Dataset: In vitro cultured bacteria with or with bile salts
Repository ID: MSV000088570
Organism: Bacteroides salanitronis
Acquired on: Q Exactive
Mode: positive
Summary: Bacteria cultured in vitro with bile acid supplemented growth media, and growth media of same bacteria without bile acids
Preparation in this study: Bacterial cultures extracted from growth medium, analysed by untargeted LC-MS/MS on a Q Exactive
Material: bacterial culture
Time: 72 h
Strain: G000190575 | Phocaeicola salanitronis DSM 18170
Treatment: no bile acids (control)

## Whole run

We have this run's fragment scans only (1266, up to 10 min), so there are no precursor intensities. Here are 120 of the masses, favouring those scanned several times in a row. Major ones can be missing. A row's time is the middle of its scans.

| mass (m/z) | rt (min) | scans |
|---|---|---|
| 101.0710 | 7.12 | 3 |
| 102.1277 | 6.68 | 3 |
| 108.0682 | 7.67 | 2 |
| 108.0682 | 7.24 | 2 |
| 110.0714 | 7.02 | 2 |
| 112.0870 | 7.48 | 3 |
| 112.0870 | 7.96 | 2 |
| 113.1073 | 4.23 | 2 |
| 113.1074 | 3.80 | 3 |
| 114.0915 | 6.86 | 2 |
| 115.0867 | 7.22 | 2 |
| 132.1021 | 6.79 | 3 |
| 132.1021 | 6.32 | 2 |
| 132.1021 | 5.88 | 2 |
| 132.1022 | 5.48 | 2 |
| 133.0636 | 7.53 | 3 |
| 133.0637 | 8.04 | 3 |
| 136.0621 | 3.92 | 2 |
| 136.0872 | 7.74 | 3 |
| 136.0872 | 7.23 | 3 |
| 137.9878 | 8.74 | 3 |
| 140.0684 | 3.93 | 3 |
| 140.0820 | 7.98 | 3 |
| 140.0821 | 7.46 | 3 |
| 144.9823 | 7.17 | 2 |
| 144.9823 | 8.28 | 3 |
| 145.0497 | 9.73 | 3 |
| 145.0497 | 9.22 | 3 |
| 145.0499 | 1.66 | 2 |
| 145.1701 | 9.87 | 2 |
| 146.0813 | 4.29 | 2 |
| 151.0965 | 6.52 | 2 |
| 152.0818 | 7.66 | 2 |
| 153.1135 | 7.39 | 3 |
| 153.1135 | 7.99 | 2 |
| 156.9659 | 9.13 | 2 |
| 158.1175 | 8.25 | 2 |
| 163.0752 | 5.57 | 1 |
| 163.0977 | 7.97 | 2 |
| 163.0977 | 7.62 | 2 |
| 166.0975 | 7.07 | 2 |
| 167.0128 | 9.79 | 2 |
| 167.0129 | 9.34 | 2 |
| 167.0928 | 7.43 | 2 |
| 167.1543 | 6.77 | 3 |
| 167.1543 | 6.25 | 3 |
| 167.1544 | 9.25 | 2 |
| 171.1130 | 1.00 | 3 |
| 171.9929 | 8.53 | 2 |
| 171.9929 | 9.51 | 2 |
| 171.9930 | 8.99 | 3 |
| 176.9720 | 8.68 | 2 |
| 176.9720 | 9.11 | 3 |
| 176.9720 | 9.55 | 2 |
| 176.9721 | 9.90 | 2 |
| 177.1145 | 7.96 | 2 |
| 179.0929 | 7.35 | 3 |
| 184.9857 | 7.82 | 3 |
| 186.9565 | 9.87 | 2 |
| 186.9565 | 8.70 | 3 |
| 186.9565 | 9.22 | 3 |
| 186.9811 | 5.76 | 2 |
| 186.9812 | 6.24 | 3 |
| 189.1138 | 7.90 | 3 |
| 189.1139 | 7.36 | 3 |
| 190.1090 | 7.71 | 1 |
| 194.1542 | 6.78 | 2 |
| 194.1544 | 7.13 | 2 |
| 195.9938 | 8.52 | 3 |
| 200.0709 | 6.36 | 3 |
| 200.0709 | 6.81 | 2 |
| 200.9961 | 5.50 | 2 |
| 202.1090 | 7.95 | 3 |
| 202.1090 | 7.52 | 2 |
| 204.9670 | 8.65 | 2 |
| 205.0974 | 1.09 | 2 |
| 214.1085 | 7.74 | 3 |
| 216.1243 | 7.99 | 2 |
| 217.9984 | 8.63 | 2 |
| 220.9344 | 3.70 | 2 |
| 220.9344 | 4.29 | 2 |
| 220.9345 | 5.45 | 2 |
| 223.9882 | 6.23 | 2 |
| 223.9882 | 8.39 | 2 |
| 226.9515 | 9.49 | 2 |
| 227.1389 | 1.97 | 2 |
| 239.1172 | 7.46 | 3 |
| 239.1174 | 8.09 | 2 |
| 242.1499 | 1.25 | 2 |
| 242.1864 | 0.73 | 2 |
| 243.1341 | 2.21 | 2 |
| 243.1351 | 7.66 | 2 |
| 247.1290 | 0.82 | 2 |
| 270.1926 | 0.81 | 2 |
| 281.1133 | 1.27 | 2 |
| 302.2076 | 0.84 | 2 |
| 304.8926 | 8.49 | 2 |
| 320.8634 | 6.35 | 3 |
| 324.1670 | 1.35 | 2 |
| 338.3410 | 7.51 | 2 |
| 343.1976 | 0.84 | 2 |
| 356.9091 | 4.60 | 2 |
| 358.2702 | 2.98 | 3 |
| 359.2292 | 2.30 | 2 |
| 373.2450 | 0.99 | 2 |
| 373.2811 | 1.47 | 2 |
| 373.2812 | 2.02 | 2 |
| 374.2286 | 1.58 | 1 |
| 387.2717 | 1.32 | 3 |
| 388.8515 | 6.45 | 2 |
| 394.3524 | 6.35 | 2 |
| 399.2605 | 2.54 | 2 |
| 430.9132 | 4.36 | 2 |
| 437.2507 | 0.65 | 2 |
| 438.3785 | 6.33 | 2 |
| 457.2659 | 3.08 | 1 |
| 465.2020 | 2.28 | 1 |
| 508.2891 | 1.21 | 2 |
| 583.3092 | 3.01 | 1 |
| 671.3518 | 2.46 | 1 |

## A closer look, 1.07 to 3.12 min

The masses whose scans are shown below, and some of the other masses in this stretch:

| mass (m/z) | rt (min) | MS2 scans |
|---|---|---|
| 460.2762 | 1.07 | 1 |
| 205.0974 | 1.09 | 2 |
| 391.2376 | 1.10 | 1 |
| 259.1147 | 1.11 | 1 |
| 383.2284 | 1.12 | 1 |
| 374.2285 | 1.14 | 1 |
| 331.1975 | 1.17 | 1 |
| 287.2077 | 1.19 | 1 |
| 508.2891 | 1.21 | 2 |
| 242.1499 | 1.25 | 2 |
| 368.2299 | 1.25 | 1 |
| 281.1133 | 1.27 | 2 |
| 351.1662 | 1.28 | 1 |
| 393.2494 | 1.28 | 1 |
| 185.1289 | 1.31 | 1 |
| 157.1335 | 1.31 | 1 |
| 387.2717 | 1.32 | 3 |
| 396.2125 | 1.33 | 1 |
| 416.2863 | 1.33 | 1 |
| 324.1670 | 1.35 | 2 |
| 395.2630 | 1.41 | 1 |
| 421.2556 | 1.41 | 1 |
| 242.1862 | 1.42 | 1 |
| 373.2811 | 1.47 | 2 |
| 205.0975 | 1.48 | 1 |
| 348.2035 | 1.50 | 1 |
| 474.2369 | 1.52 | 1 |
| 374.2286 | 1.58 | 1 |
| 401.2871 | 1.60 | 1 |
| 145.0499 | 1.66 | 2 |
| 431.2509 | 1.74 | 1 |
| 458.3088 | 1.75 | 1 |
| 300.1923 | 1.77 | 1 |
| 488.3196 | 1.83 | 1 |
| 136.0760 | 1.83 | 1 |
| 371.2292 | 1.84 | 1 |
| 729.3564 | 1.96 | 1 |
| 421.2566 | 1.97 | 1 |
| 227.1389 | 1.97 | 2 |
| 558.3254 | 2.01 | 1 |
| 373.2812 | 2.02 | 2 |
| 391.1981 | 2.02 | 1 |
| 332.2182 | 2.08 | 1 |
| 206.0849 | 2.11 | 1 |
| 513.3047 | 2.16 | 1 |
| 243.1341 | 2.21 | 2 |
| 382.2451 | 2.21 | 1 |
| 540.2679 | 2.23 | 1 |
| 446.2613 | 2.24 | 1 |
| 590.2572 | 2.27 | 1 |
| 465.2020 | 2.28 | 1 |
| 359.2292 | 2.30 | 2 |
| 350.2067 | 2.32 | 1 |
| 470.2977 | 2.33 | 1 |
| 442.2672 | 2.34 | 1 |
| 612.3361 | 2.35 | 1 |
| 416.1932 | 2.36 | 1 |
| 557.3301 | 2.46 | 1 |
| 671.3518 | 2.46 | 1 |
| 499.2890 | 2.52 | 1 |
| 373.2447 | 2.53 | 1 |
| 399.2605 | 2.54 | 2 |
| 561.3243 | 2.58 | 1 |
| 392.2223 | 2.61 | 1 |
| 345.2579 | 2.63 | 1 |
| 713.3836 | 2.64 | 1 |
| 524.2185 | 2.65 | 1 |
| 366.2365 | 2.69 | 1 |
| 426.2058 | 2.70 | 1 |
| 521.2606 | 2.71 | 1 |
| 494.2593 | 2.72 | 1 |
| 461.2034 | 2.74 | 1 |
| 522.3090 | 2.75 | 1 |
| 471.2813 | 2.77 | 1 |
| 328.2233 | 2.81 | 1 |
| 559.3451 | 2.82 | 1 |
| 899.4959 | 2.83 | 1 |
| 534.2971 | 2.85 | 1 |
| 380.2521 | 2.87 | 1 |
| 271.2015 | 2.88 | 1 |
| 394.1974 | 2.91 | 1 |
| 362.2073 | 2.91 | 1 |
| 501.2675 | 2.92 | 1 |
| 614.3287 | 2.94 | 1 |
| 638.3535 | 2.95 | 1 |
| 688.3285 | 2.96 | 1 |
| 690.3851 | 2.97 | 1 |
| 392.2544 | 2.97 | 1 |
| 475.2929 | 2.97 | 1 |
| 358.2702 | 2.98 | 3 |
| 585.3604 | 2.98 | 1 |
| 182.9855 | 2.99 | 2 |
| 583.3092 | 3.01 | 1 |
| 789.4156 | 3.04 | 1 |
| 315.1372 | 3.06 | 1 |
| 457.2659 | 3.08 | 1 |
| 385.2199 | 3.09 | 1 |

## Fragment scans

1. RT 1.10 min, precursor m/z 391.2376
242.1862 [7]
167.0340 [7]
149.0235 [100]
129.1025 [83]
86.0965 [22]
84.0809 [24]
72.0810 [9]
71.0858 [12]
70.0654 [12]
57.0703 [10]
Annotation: [M+H]+ of C17H34N4O4S; a weak lead is Leu-Lys-Met, CSCCC(NC(=O)C(CCCCN)NC(=O)C(N)CC(C)C)C(=O)O or something close to it. Likely class: Polypeptides.
Fragment ions:
- 57.0703 C4H9+
- 70.0654 C4H8N+
- 71.0858 C5H11+
- 72.0810 C4H10N+
- 84.0809 C5H10N+
- 86.0965 C5H12N+
- 129.1025 C6H13N2O+
- 149.0235 C8H5O3+
- 167.0340 C8H7O4+
- 242.1862 C12H24N3O2+

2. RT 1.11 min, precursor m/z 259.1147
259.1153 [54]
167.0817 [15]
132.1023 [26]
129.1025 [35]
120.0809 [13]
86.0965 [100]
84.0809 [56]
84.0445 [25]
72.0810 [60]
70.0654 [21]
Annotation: Fragments with one fitting formula: 86.0965 C5H12N+, 84.0809 C5H10N+, 84.0445 C4H6NO+. Commonly read as 86.0965 (leucine or isoleucine immonium), 84.0809 (lysine or pipecolate immonium), 84.0445 (glutamate or glutamine fragment), though other structures fit. Formula: undetermined. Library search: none.

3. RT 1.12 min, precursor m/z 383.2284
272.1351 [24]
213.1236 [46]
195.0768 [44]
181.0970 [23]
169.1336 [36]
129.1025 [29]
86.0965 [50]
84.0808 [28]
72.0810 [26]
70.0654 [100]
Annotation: Best ion formula, uncertain: C18H31N4O5+.
Ranked candidates for C18H30N4O5 [M+H]+:
- Ala-Val-Pro-Pro, CC(N)C(=O)NC(C(=O)N1CCCC1C(=O)N1CCCC1C(=O)O)C(C)C: 14%
- CC(NC(=O)C(N)C(C)C)C(=O)N1CCCC1C(=O)N1CCCC1C(=O)O (in silico): 5%
- something else: 81%
Fragment ions:
- 70.0654 C4H8N+
- 72.0810 C4H10N+
- 84.0808 C5H10N+
- 86.0965 C5H12N+
- 129.1025 C6H13N2O+
- 169.1336 C9H17N2O+
- 181.0970 C9H13N2O2+
- 195.0768 C9H11N2O3+
- 213.1236 C10H17N2O3+

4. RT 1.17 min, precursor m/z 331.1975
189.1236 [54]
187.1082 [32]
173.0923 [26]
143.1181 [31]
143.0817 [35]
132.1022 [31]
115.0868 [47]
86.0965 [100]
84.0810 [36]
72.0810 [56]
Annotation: C14H27N4O5+; most likely C14H26N4O5 as [M+H]+. No structure assigned. This scan alone may not settle the call.
Ranked candidates for C14H26N4O5 [M+H]+:
- Ala-Gln-Ile, CCC(C)C(NC(=O)C(CCC(N)=O)NC(=O)C(C)N)C(=O)O: 6%
- Ala-Gln-Leu, CC(C)CC(NC(=O)C(CCC(N)=O)NC(=O)C(C)N)C(=O)O: 4%
- something else: 90%
Fragment ions:
- 72.0810 C4H10N+
- 84.0810 C5H10N+
- 86.0965 C5H12N+
- 115.0868 C5H11N2O+
- 132.1022 C6H14NO2+
- 143.0817 C6H11N2O2+
- 143.1181 C7H15N2O+
- 173.0923 C7H13N2O3+
- 187.1082 C8H15N2O3+
- 189.1236 C8H17N2O3+

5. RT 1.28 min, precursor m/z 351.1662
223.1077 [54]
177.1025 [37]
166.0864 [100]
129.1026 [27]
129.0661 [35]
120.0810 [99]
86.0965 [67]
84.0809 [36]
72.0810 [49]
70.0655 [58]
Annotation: C16H23N4O5+; most likely C16H22N4O5 as [M+H]+. No structure assigned.
Ranked candidates for C16H22N4O5 [M+H]+:
- CC(N)C(=O)NCC(=O)NCC(=O)NC(Cc1ccccc1)C(=O)O (in silico): 21%
- something else: 79%
Fragment ions:
- 70.0655 C4H8N+
- 72.0810 C4H10N+
- 84.0809 C5H10N+
- 86.0965 C5H12N+
- 120.0810 C8H10N+
- 129.0661 C5H9N2O2+
- 129.1026 C6H13N2O+
- 166.0864 C9H12NO2+
- 177.1025 C10H13N2O+
- 223.1077 C11H15N2O3+

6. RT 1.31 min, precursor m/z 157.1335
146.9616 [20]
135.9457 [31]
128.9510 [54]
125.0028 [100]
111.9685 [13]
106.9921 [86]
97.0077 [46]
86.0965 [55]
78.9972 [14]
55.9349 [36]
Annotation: Best ion formula, uncertain: C8H17N2O+. Possibly formed in the source. Much of the strong signal is not assigned to this ion.

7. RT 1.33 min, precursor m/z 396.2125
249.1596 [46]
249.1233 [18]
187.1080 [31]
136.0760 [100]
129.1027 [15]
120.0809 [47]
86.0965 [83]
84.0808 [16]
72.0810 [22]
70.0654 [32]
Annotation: [M+H]+ of C19H29N3O6; a weak lead is Leu-Tyr-Thr, CC(C)CC(N)C(=O)NC(Cc1ccc(O)cc1)C(=O)NC(C(=O)O)C(C)O or something close to it.
Fragment ions:
- 70.0654 C4H8N+
- 72.0810 C4H10N+
- 84.0808 C5H10N+
- 86.0965 C5H12N+
- 120.0809 C8H10N+
- 129.1027 C6H13N2O+
- 136.0760 C8H10NO+
- 187.1080 C8H15N2O3+
- 249.1233 C13H17N2O3+
- 249.1596 C14H21N2O2+

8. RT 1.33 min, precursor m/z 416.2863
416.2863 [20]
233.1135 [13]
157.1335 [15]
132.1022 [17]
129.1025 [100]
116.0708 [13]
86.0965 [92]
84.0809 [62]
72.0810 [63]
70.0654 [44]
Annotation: Fragments with one fitting formula: 132.1022 C6H14NO2+, 129.1025 C6H13N2O+, 116.0708 C5H10NO2+, 86.0965 C5H12N+, 84.0809 C5H10N+, 72.0810 C4H10N+, 70.0654 C4H8N+. Commonly read as 86.0965 (leucine or isoleucine immonium), 84.0809 (lysine or pipecolate immonium), 70.0654 (proline immonium), though other structures fit. Formula candidates: C19H38N5O5+ 0.15. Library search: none.

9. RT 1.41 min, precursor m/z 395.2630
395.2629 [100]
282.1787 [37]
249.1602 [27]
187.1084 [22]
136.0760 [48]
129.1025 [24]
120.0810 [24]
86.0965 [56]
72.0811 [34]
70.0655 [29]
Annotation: C18H36N4NaO4+; most likely C18H36N4O4 as [M+Na]+. No structure assigned.
Fragment ions:
- 70.0655 C4H8N+
- 72.0811 C4H10N+
- 86.0965 C5H12N+
- 120.0810 C8H10N+
- 129.1025 C6H13N2O+
- 136.0760 C8H10NO+
- 187.1084 C8H15N2O3+
- 282.1787 C12H25N3NaO3+
- 395.2629 C18H36N4NaO4+ precursor

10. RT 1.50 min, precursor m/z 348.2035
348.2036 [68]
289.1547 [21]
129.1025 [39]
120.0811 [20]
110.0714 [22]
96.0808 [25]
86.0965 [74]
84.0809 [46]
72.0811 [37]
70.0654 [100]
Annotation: Formula candidates: C17H26N5O3+ 0.78. If right, neutral C17H25N5O3, [M+H]+. If C17H26N5O3+: assigned ions: 289.1547 C16H21N2O3+, 129.1025 C6H13N2O+, 120.0811 C8H10N+, 110.0714 C5H8N3+, 96.0808 C6H10N+, 86.0965 C5H12N+, 84.0809 C5H10N+, 72.0811 C4H10N+, 70.0654 C4H8N+. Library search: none.

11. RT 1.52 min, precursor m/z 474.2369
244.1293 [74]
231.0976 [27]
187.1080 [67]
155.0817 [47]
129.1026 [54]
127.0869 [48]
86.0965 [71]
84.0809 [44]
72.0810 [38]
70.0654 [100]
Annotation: Fragments with one fitting formula: 155.0817 C7H11N2O2+, 129.1026 C6H13N2O+, 127.0869 C6H11N2O+, 86.0965 C5H12N+, 84.0809 C5H10N+, 72.0810 C4H10N+, 70.0654 C4H8N+. Commonly read as 86.0965 (leucine or isoleucine immonium), 84.0809 (lysine or pipecolate immonium), 70.0654 (proline immonium), though other structures fit. Formula: undetermined. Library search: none.

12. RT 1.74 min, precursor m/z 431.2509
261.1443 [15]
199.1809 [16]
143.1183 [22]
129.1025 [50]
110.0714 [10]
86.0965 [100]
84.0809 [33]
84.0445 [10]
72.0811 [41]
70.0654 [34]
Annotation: C19H35N4O7+; most likely C19H34N4O7 as [M+H]+. No structure assigned.
Fragment ions:
- 70.0654 C4H8N+
- 72.0811 C4H10N+
- 84.0445 C4H6NO+
- 84.0809 C5H10N+
- 86.0965 C5H12N+
- 110.0714 C5H8N3+
- 129.1025 C6H13N2O+
- 143.1183 C7H15N2O+
- 199.1809 C11H23N2O+
- 261.1443 C11H21N2O5+

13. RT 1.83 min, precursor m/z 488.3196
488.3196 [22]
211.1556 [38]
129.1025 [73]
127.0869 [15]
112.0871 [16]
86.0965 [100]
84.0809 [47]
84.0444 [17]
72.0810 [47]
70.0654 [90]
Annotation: C21H42N7O6+; most likely C21H41N7O6 as [M+H]+. No structure assigned.
Fragment ions:
- 70.0654 C4H8N+
- 72.0810 C4H10N+
- 84.0444 C4H6NO+
- 84.0809 C5H10N+
- 86.0965 C5H12N+
- 112.0871 C5H10N3+
- 127.0869 C6H11N2O+
- 129.1025 C6H13N2O+
- 211.1556 C10H19N4O+
- 488.3196 C21H42N7O6+ precursor

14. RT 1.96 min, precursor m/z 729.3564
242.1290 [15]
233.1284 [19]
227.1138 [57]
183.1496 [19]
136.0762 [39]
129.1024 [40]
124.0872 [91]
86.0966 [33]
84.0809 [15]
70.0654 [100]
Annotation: C34H49N8O10+; most likely C34H48N8O10 as [M+H]+. No structure assigned. Likely class: Polypeptides.
Fragment ions:
- 70.0654 C4H8N+
- 84.0809 C5H10N+
- 86.0966 C5H12N+
- 124.0872 C6H10N3+
- 129.1024 C6H13N2O+
- 136.0762 C8H10NO+
- 183.1496 C10H19N2O+
- 233.1284 C13H17N2O2+
- 242.1290 C14H16N3O+

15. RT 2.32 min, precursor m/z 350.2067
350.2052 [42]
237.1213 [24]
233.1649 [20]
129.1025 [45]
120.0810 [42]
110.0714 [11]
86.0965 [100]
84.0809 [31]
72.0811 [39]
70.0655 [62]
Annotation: C18H28N3O4+; most likely C18H27N3O4 as [M+H]+. No structure assigned. This scan alone may not settle the call.
Ranked candidates for C18H27N3O4 [M+H]+:
- Phe-Ile-Ala, CCC(C)C(NC(=O)C(N)Cc1ccccc1)C(=O)NC(C)C(=O)O: 5%
- Leu-Phe-Ala, CC(C)CC(N)C(=O)NC(Cc1ccccc1)C(=O)NC(C)C(=O)O: 5%
- Ile-Phe-Ala, CCC(C)C(N)C(=O)NC(Cc1ccccc1)C(=O)NC(C)C(=O)O: 3%
- something else: 87%
Fragment ions:
- 70.0655 C4H8N+
- 72.0811 C4H10N+
- 84.0809 C5H10N+
- 86.0965 C5H12N+
- 110.0714 C5H8N3+
- 120.0810 C8H10N+
- 129.1025 C6H13N2O+
- 233.1649 C14H21N2O+
- 350.2052 C18H28N3O4+ precursor

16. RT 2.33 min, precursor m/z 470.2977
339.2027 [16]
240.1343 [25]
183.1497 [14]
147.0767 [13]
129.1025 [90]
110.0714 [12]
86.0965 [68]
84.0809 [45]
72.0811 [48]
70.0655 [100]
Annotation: C22H40N5O6+; most likely C22H39N5O6 as [M+H]+. No structure assigned.
Fragment ions:
- 70.0655 C4H8N+
- 72.0811 C4H10N+
- 84.0809 C5H10N+
- 86.0965 C5H12N+
- 110.0714 C5H8N3+
- 129.1025 C6H13N2O+
- 147.0767 C5H11N2O3+
- 183.1497 C10H19N2O+
- 240.1343 C11H18N3O3+
- 339.2027 C16H27N4O4+

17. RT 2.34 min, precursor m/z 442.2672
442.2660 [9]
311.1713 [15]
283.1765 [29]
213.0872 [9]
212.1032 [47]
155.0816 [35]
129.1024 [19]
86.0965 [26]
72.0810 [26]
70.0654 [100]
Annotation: C20H36N5O6+; most likely C20H35N5O6 as [M+H]+. No structure assigned. Likely class: Polypeptides.
Fragment ions:
- 70.0654 C4H8N+
- 72.0810 C4H10N+
- 86.0965 C5H12N+
- 129.1024 C6H13N2O+
- 155.0816 C7H11N2O2+
- 212.1032 C9H14N3O3+
- 213.0872 C9H13N2O4+
- 283.1765 C13H23N4O3+
- 311.1713 C14H23N4O4+
- 442.2660 C20H36N5O6+ precursor

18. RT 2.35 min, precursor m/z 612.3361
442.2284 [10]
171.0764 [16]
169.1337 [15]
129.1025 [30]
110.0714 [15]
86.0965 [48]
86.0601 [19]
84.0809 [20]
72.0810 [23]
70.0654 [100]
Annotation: C27H46N7O9+; most likely C27H45N7O9 as [M+H]+. No structure assigned. Likely class: Polypeptides.
Fragment ions:
- 70.0654 C4H8N+
- 72.0810 C4H10N+
- 84.0809 C5H10N+
- 86.0601 C4H8NO+
- 86.0965 C5H12N+
- 110.0714 C5H8N3+
- 129.1025 C6H13N2O+
- 169.1337 C9H17N2O+
- 171.0764 C7H11N2O3+

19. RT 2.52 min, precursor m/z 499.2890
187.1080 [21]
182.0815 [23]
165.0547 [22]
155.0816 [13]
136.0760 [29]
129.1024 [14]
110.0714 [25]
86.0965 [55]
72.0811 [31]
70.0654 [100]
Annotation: C22H39N6O7+; most likely C22H38N6O7 as [M+H]+. No structure assigned.
Fragment ions:
- 70.0654 C4H8N+
- 72.0811 C4H10N+
- 86.0965 C5H12N+
- 110.0714 C5H8N3+
- 129.1024 C6H13N2O+
- 136.0760 C8H10NO+
- 155.0816 C7H11N2O2+
- 165.0547 C9H9O3+
- 182.0815 C9H12NO3+
- 187.1080 C8H15N2O3+

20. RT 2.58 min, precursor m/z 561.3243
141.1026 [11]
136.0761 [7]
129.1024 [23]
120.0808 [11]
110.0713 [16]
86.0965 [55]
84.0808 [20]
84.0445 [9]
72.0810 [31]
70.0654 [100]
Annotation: Best ion formula, uncertain: C24H45N6O9+. Another ion of the same compound would help confirm this.
Fragment ions:
- 70.0654 C4H8N+
- 72.0810 C4H10N+
- 84.0445 C4H6NO+
- 84.0808 C5H10N+
- 86.0965 C5H12N+
- 110.0713 C5H8N3+
- 120.0808 C8H10N+
- 129.1024 C6H13N2O+
- 136.0761 C8H10NO+
- 141.1026 C7H13N2O+

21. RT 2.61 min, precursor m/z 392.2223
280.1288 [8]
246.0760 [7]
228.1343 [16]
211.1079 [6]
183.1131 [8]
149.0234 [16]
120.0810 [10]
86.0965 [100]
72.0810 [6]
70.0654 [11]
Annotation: Fragments with one fitting formula: 120.0810 C8H10N+, 86.0965 C5H12N+, 72.0810 C4H10N+, 70.0654 C4H8N+. Commonly read as 86.0965 (leucine or isoleucine immonium), though other structures fit. Formula: undetermined. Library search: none.

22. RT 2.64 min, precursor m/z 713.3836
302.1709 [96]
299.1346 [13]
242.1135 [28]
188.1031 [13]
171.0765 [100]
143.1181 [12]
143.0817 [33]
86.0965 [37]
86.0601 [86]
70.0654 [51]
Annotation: Fragments with one fitting formula: 171.0765 C7H11N2O3+, 143.1181 C7H15N2O+, 143.0817 C6H11N2O2+, 86.0965 C5H12N+, 86.0601 C4H8NO+, 70.0654 C4H8N+. Commonly read as 86.0965 (leucine or isoleucine immonium), 70.0654 (proline immonium), though other structures fit. Formula: undetermined. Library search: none.

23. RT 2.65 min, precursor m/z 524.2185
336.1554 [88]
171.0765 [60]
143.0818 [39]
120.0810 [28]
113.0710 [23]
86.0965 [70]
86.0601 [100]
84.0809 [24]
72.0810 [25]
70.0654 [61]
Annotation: C23H34N5O7S+; most likely C23H33N5O7S as [M+H]+. No structure assigned.
Ranked candidates for C23H33N5O7S [M+H]+:
- CSCCC(NC(=O)CN)C(=O)N1CC(O)CC1C(=O)NCC(=O)NC(Cc1ccccc1)C(=O)O (in silico): 22%
- something else: 78%
Fragment ions:
- 70.0654 C4H8N+
- 72.0810 C4H10N+
- 84.0809 C5H10N+
- 86.0601 C4H8NO+
- 86.0965 C5H12N+
- 113.0710 C5H9N2O+
- 120.0810 C8H10N+
- 143.0818 C6H11N2O2+
- 171.0765 C7H11N2O3+
- 336.1554 C16H22N3O5+

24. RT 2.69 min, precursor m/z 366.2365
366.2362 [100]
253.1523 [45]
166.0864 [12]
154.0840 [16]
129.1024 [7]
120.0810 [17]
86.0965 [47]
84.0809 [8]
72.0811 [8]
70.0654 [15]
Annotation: C17H33N3NaO4+; most likely C17H33N3O4 as [M+Na]+. No structure assigned.
Fragment ions:
- 70.0654 C4H8N+
- 72.0811 C4H10N+
- 84.0809 C5H10N+
- 86.0965 C5H12N+
- 120.0810 C8H10N+
- 129.1024 C6H13N2O+
- 154.0840 C6H13NNaO2+
- 166.0864 C9H12NO2+
- 253.1523 C11H22N2NaO3+
- 366.2362 C17H33N3NaO4+ precursor

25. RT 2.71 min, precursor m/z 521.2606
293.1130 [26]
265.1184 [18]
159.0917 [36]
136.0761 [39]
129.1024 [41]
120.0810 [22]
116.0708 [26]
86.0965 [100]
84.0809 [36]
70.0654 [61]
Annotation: C25H37N4O8+; most likely C25H36N4O8 as [M+H]+. No structure assigned. Likely class: Carboxylic acids and derivatives. This scan alone may not settle the call.
Ranked candidates for C25H36N4O8 [M+H]+:
- CCC(C)C(NC(=O)C(CCC(=O)O)NC(=O)C(N)Cc1ccc(O)cc1)C(=O)N1CCCC1C(=O)O (in silico): 7%
- CC(C)CC(NC(=O)C(CCC(=O)O)NC(=O)C(N)Cc1ccc(O)cc1)C(=O)N1CCCC1C(=O)O (in silico): 7%
- something else: 86%
Fragment ions:
- 70.0654 C4H8N+
- 84.0809 C5H10N+
- 86.0965 C5H12N+
- 116.0708 C5H10NO2+
- 120.0810 C8H10N+
- 129.1024 C6H13N2O+
- 136.0761 C8H10NO+
- 159.0917 C10H11N2+
- 265.1184 C13H17N2O4+
- 293.1130 C14H17N2O5+

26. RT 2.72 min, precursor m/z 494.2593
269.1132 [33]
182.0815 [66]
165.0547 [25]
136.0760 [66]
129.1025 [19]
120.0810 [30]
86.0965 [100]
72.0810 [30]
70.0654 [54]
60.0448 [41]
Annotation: C21H37N5NaO7+; most likely C21H37N5O7 as [M+Na]+. No structure assigned. Likely class: Carboxylic acids and derivatives. Another ion of the same compound would help confirm this.
Fragment ions:
- 60.0448 C2H6NO+
- 70.0654 C4H8N+
- 72.0810 C4H10N+
- 86.0965 C5H12N+
- 120.0810 C8H10N+
- 129.1025 C6H13N2O+
- 136.0760 C8H10NO+
- 165.0547 C9H9O3+
- 182.0815 C9H12NO3+
- 269.1132 C12H17N2O5+

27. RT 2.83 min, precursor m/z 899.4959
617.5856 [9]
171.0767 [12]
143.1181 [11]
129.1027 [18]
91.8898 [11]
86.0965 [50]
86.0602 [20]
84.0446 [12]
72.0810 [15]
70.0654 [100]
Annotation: Fragments with one fitting formula: 171.0767 C7H11N2O3+, 143.1181 C7H15N2O+, 129.1027 C6H13N2O+, 86.0965 C5H12N+, 86.0602 C4H8NO+, 84.0446 C4H6NO+, 72.0810 C4H10N+, 70.0654 C4H8N+. Commonly read as 86.0965 (leucine or isoleucine immonium), 70.0654 (proline immonium), though other structures fit. Formula: undetermined. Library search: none.

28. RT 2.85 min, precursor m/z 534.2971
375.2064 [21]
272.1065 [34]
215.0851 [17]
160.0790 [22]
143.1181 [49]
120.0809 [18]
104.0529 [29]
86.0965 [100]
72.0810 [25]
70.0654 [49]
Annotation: Fragments with one fitting formula: 143.1181 C7H15N2O+, 120.0809 C8H10N+, 86.0965 C5H12N+, 72.0810 C4H10N+, 70.0654 C4H8N+. Commonly read as 120.0809 (phenylalanine immonium), 86.0965 (leucine or isoleucine immonium), 70.0654 (proline immonium), though other structures fit. Formula candidates: C31H40N3O5+ 0.24. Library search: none.

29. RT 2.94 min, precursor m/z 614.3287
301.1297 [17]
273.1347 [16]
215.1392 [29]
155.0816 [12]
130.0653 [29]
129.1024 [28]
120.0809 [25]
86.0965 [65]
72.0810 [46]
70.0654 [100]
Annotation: Fragments with one fitting formula: 155.0816 C7H11N2O2+, 130.0653 C9H8N+, 129.1024 C6H13N2O+, 120.0809 C8H10N+, 86.0965 C5H12N+, 72.0810 C4H10N+, 70.0654 C4H8N+. Commonly read as 130.0653 (indole methylene), 120.0809 (phenylalanine immonium), 86.0965 (leucine or isoleucine immonium), though other structures fit. Formula: undetermined. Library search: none.

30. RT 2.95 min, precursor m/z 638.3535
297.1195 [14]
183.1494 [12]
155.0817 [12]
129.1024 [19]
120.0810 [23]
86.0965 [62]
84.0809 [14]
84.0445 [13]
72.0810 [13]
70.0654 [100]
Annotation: Fragments with one fitting formula: 155.0817 C7H11N2O2+, 129.1024 C6H13N2O+, 120.0810 C8H10N+, 86.0965 C5H12N+, 84.0809 C5H10N+, 84.0445 C4H6NO+, 72.0810 C4H10N+, 70.0654 C4H8N+. Commonly read as 120.0810 (phenylalanine immonium), 86.0965 (leucine or isoleucine immonium), 70.0654 (proline immonium), though other structures fit. Formula: undetermined. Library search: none.

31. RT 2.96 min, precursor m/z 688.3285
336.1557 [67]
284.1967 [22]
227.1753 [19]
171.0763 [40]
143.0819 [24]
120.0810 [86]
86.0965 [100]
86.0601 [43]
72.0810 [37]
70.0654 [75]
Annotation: Fragments with one fitting formula: 171.0763 C7H11N2O3+, 143.0819 C6H11N2O2+, 120.0810 C8H10N+, 86.0965 C5H12N+, 86.0601 C4H8NO+, 72.0810 C4H10N+, 70.0654 C4H8N+. Commonly read as 120.0810 (phenylalanine immonium), 86.0965 (leucine or isoleucine immonium), 70.0654 (proline immonium), though other structures fit. Formula: undetermined. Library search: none.

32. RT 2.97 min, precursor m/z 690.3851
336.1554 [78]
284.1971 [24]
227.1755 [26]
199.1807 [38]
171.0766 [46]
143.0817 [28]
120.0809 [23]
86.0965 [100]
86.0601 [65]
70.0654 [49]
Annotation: Fragments with one fitting formula: 171.0766 C7H11N2O3+, 143.0817 C6H11N2O2+, 120.0809 C8H10N+, 86.0965 C5H12N+, 86.0601 C4H8NO+, 70.0654 C4H8N+. Commonly read as 120.0809 (phenylalanine immonium), 86.0965 (leucine or isoleucine immonium), 70.0654 (proline immonium), though other structures fit. Formula: undetermined. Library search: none.

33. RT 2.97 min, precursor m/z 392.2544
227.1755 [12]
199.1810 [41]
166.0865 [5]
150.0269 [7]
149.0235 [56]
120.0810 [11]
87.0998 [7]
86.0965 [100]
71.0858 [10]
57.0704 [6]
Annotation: [M+H]+ of C21H33N3O4; a weak lead is Leu-Leu-Phe, CC(C)CC(N)C(=O)NC(CC(C)C)C(=O)NC(Cc1ccccc1)C(=O)O or something close to it. Likely class: Polypeptides.
Ranked candidates for C21H33N3O4 [M+H]+:
- Leu-Leu-Phe, CC(C)CC(N)C(=O)NC(CC(C)C)C(=O)NC(Cc1ccccc1)C(=O)O: 23%
- Leu-Ile-Phe, CCC(C)C(NC(=O)C(N)CC(C)C)C(=O)NC(Cc1ccccc1)C(=O)O: 10%
- Ile-Leu-Phe, CCC(C)C(N)C(=O)NC(CC(C)C)C(=O)NC(Cc1ccccc1)C(=O)O: 6%
- Ile-Ile-Phe, CCC(C)C(N)C(=O)NC(C(=O)NC(Cc1ccccc1)C(=O)O)C(C)CC: 6%
- something else: 55%
Fragment ions:
- 57.0704 C4H9+
- 71.0858 C5H11+
- 86.0965 C5H12N+
- 120.0810 C8H10N+
- 149.0235 C8H5O3+
- 166.0865 C9H12NO2+
- 199.1810 C11H23N2O+
- 227.1755 C12H23N2O2+

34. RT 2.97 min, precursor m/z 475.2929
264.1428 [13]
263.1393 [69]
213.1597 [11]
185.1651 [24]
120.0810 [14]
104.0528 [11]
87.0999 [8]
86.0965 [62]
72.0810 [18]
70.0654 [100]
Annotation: C25H39N4O5+; most likely C25H38N4O5 as [M+H]+. No structure assigned. Likely class: Polypeptides. This scan alone may not settle the call.
Ranked candidates for C25H38N4O5 [M+H]+:
- CCC(C)C(NC(=O)C1CCCN1C(=O)C(Cc1ccccc1)NC(=O)C(N)C(C)C)C(=O)O (in silico): 11%
- CC(C)CC(NC(=O)C1CCCN1C(=O)C(Cc1ccccc1)NC(=O)C(N)C(C)C)C(=O)O (in silico): 4%
- something else: 85%
Fragment ions:
- 70.0654 C4H8N+
- 72.0810 C4H10N+
- 86.0965 C5H12N+
- 120.0810 C8H10N+
- 185.1651 C10H21N2O+
- 213.1597 C11H21N2O2+
- 263.1393 C14H19N2O3+

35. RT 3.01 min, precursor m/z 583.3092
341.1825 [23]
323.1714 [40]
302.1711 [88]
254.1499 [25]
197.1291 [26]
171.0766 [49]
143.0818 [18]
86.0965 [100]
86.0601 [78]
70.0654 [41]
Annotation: C26H43N6O9+; most likely C26H42N6O9 as [M+H]+. No structure assigned.
Fragment ions:
- 70.0654 C4H8N+
- 86.0601 C4H8NO+
- 86.0965 C5H12N+
- 143.0818 C6H11N2O2+
- 171.0766 C7H11N2O3+
- 197.1291 C10H17N2O2+
- 254.1499 C12H20N3O3+
- 302.1711 C13H24N3O5+

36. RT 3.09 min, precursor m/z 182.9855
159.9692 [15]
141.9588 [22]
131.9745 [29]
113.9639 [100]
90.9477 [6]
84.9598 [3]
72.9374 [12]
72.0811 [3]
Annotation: Likely inorganic or metal-containing ion.

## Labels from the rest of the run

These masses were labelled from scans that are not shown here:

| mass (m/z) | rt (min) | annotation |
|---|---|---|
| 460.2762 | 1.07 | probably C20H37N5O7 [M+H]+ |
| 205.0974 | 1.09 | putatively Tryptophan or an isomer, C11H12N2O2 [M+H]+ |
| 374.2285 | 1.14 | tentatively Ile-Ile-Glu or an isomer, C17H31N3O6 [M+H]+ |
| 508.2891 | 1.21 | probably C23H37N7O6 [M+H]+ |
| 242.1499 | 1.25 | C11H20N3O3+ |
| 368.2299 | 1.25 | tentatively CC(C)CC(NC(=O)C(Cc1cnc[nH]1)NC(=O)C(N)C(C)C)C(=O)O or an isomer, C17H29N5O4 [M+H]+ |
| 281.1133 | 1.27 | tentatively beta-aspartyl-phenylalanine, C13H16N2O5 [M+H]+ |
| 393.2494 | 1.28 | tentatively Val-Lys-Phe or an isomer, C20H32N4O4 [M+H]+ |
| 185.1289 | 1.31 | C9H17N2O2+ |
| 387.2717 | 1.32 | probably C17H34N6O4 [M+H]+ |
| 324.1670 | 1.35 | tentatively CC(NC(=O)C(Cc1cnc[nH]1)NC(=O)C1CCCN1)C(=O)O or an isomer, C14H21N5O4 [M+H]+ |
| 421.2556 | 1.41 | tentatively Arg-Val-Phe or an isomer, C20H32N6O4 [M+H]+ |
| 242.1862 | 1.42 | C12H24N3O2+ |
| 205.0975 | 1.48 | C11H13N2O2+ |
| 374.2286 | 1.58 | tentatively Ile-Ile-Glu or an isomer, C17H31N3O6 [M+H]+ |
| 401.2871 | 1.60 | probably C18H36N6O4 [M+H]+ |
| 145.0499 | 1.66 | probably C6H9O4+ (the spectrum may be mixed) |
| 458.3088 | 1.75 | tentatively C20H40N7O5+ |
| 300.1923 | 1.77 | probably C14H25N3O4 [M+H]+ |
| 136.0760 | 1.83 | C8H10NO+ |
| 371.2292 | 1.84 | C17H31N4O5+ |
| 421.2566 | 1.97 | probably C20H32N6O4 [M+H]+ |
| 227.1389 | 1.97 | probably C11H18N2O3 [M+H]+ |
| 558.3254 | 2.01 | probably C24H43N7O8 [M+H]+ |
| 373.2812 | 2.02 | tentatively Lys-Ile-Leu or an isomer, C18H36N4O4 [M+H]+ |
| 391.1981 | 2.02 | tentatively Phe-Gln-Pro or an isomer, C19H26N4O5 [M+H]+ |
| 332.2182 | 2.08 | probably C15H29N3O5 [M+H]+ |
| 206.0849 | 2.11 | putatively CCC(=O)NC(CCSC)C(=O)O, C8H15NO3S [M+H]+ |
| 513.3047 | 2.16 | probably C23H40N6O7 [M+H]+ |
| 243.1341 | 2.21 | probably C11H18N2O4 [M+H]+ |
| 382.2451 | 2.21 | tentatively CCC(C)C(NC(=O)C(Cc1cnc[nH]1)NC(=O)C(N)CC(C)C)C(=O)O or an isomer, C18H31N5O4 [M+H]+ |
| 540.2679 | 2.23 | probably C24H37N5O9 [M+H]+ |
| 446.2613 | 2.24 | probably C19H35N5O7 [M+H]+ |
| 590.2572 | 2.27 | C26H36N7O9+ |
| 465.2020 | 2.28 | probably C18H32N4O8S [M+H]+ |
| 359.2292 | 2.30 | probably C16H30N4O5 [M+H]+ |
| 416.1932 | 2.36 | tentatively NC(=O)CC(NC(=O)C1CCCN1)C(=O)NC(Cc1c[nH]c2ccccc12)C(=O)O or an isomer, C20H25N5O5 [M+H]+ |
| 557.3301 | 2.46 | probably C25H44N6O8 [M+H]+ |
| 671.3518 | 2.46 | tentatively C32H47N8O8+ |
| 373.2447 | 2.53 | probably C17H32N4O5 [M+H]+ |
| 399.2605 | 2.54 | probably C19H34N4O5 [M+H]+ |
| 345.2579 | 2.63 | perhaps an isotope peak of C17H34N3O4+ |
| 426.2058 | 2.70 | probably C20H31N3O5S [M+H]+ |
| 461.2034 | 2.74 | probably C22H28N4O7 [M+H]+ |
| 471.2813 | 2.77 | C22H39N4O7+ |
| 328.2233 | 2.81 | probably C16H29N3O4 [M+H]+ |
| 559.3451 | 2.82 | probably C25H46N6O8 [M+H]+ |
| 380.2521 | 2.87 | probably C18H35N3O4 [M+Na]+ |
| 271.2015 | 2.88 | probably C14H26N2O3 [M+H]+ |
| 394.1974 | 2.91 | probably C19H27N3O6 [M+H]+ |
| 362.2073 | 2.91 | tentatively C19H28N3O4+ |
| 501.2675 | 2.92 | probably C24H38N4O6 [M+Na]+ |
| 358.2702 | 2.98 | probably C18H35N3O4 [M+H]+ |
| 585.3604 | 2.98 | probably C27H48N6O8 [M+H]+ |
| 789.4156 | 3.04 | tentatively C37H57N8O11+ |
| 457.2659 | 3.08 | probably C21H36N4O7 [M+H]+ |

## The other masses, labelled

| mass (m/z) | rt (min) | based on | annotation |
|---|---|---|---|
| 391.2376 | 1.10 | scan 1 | tentatively Leu-Lys-Met or an isomer, C17H34N4O4S [M+H]+ |
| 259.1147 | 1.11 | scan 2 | unknown |
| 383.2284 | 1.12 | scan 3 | tentatively C18H31N4O5+ |
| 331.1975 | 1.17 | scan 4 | probably C14H26N4O5 [M+H]+ |
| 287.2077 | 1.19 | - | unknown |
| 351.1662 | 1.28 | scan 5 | probably C16H22N4O5 [M+H]+ |
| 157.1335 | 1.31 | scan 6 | tentatively C8H17N2O+ (the spectrum may be mixed) |
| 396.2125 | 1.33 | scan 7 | tentatively Leu-Tyr-Thr or an isomer, C19H29N3O6 [M+H]+ |
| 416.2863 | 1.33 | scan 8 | unknown |
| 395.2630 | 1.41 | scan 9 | probably C18H36N4O4 [M+Na]+ |
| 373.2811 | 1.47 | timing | probably [M+H]+ of the molecule that gives 395.2630 (C18H36N4O4) |
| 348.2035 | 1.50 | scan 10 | unknown |
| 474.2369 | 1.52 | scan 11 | unknown |
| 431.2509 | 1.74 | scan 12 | probably C19H34N4O7 [M+H]+ |
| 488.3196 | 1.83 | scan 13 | probably C21H41N7O6 [M+H]+ |
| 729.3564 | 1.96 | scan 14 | probably C34H48N8O10 [M+H]+ |
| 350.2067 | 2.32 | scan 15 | probably C18H27N3O4 [M+H]+ |
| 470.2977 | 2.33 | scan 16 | probably C22H39N5O6 [M+H]+ |
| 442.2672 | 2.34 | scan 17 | probably C20H35N5O6 [M+H]+ |
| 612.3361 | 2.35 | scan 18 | probably C27H45N7O9 [M+H]+ |
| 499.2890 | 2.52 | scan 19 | probably C22H38N6O7 [M+H]+ |
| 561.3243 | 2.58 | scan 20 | tentatively C24H45N6O9+ |
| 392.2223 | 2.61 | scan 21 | unknown |
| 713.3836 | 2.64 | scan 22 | unknown |
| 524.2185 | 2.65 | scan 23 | probably C23H33N5O7S [M+H]+ |
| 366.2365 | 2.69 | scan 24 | probably C17H33N3O4 [M+Na]+ |
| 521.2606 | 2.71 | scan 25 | probably C25H36N4O8 [M+H]+ |
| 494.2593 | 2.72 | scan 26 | probably C21H37N5O7 [M+Na]+ |
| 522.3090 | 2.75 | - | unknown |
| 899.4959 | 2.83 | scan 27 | unknown |
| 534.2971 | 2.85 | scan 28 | unknown |
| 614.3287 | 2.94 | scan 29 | unknown |
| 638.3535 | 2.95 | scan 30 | unknown |
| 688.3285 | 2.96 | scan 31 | unknown |
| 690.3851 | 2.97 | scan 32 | unknown |
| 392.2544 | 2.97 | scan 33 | tentatively Leu-Leu-Phe or an isomer, C21H33N3O4 [M+H]+ |
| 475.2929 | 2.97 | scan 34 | probably C25H38N4O5 [M+H]+ |
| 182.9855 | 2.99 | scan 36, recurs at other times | probably an inorganic or metal-containing ion (perhaps background, or a peak's tail) |
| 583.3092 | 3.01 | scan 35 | probably C26H42N6O9 [M+H]+ |
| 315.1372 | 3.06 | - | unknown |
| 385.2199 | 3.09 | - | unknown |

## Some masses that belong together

- At 1.41 min, 2 masses probably come from one molecule, C18H36N4O4: 395.2630 [M+Na]+ and 373.2811 [M+H]+.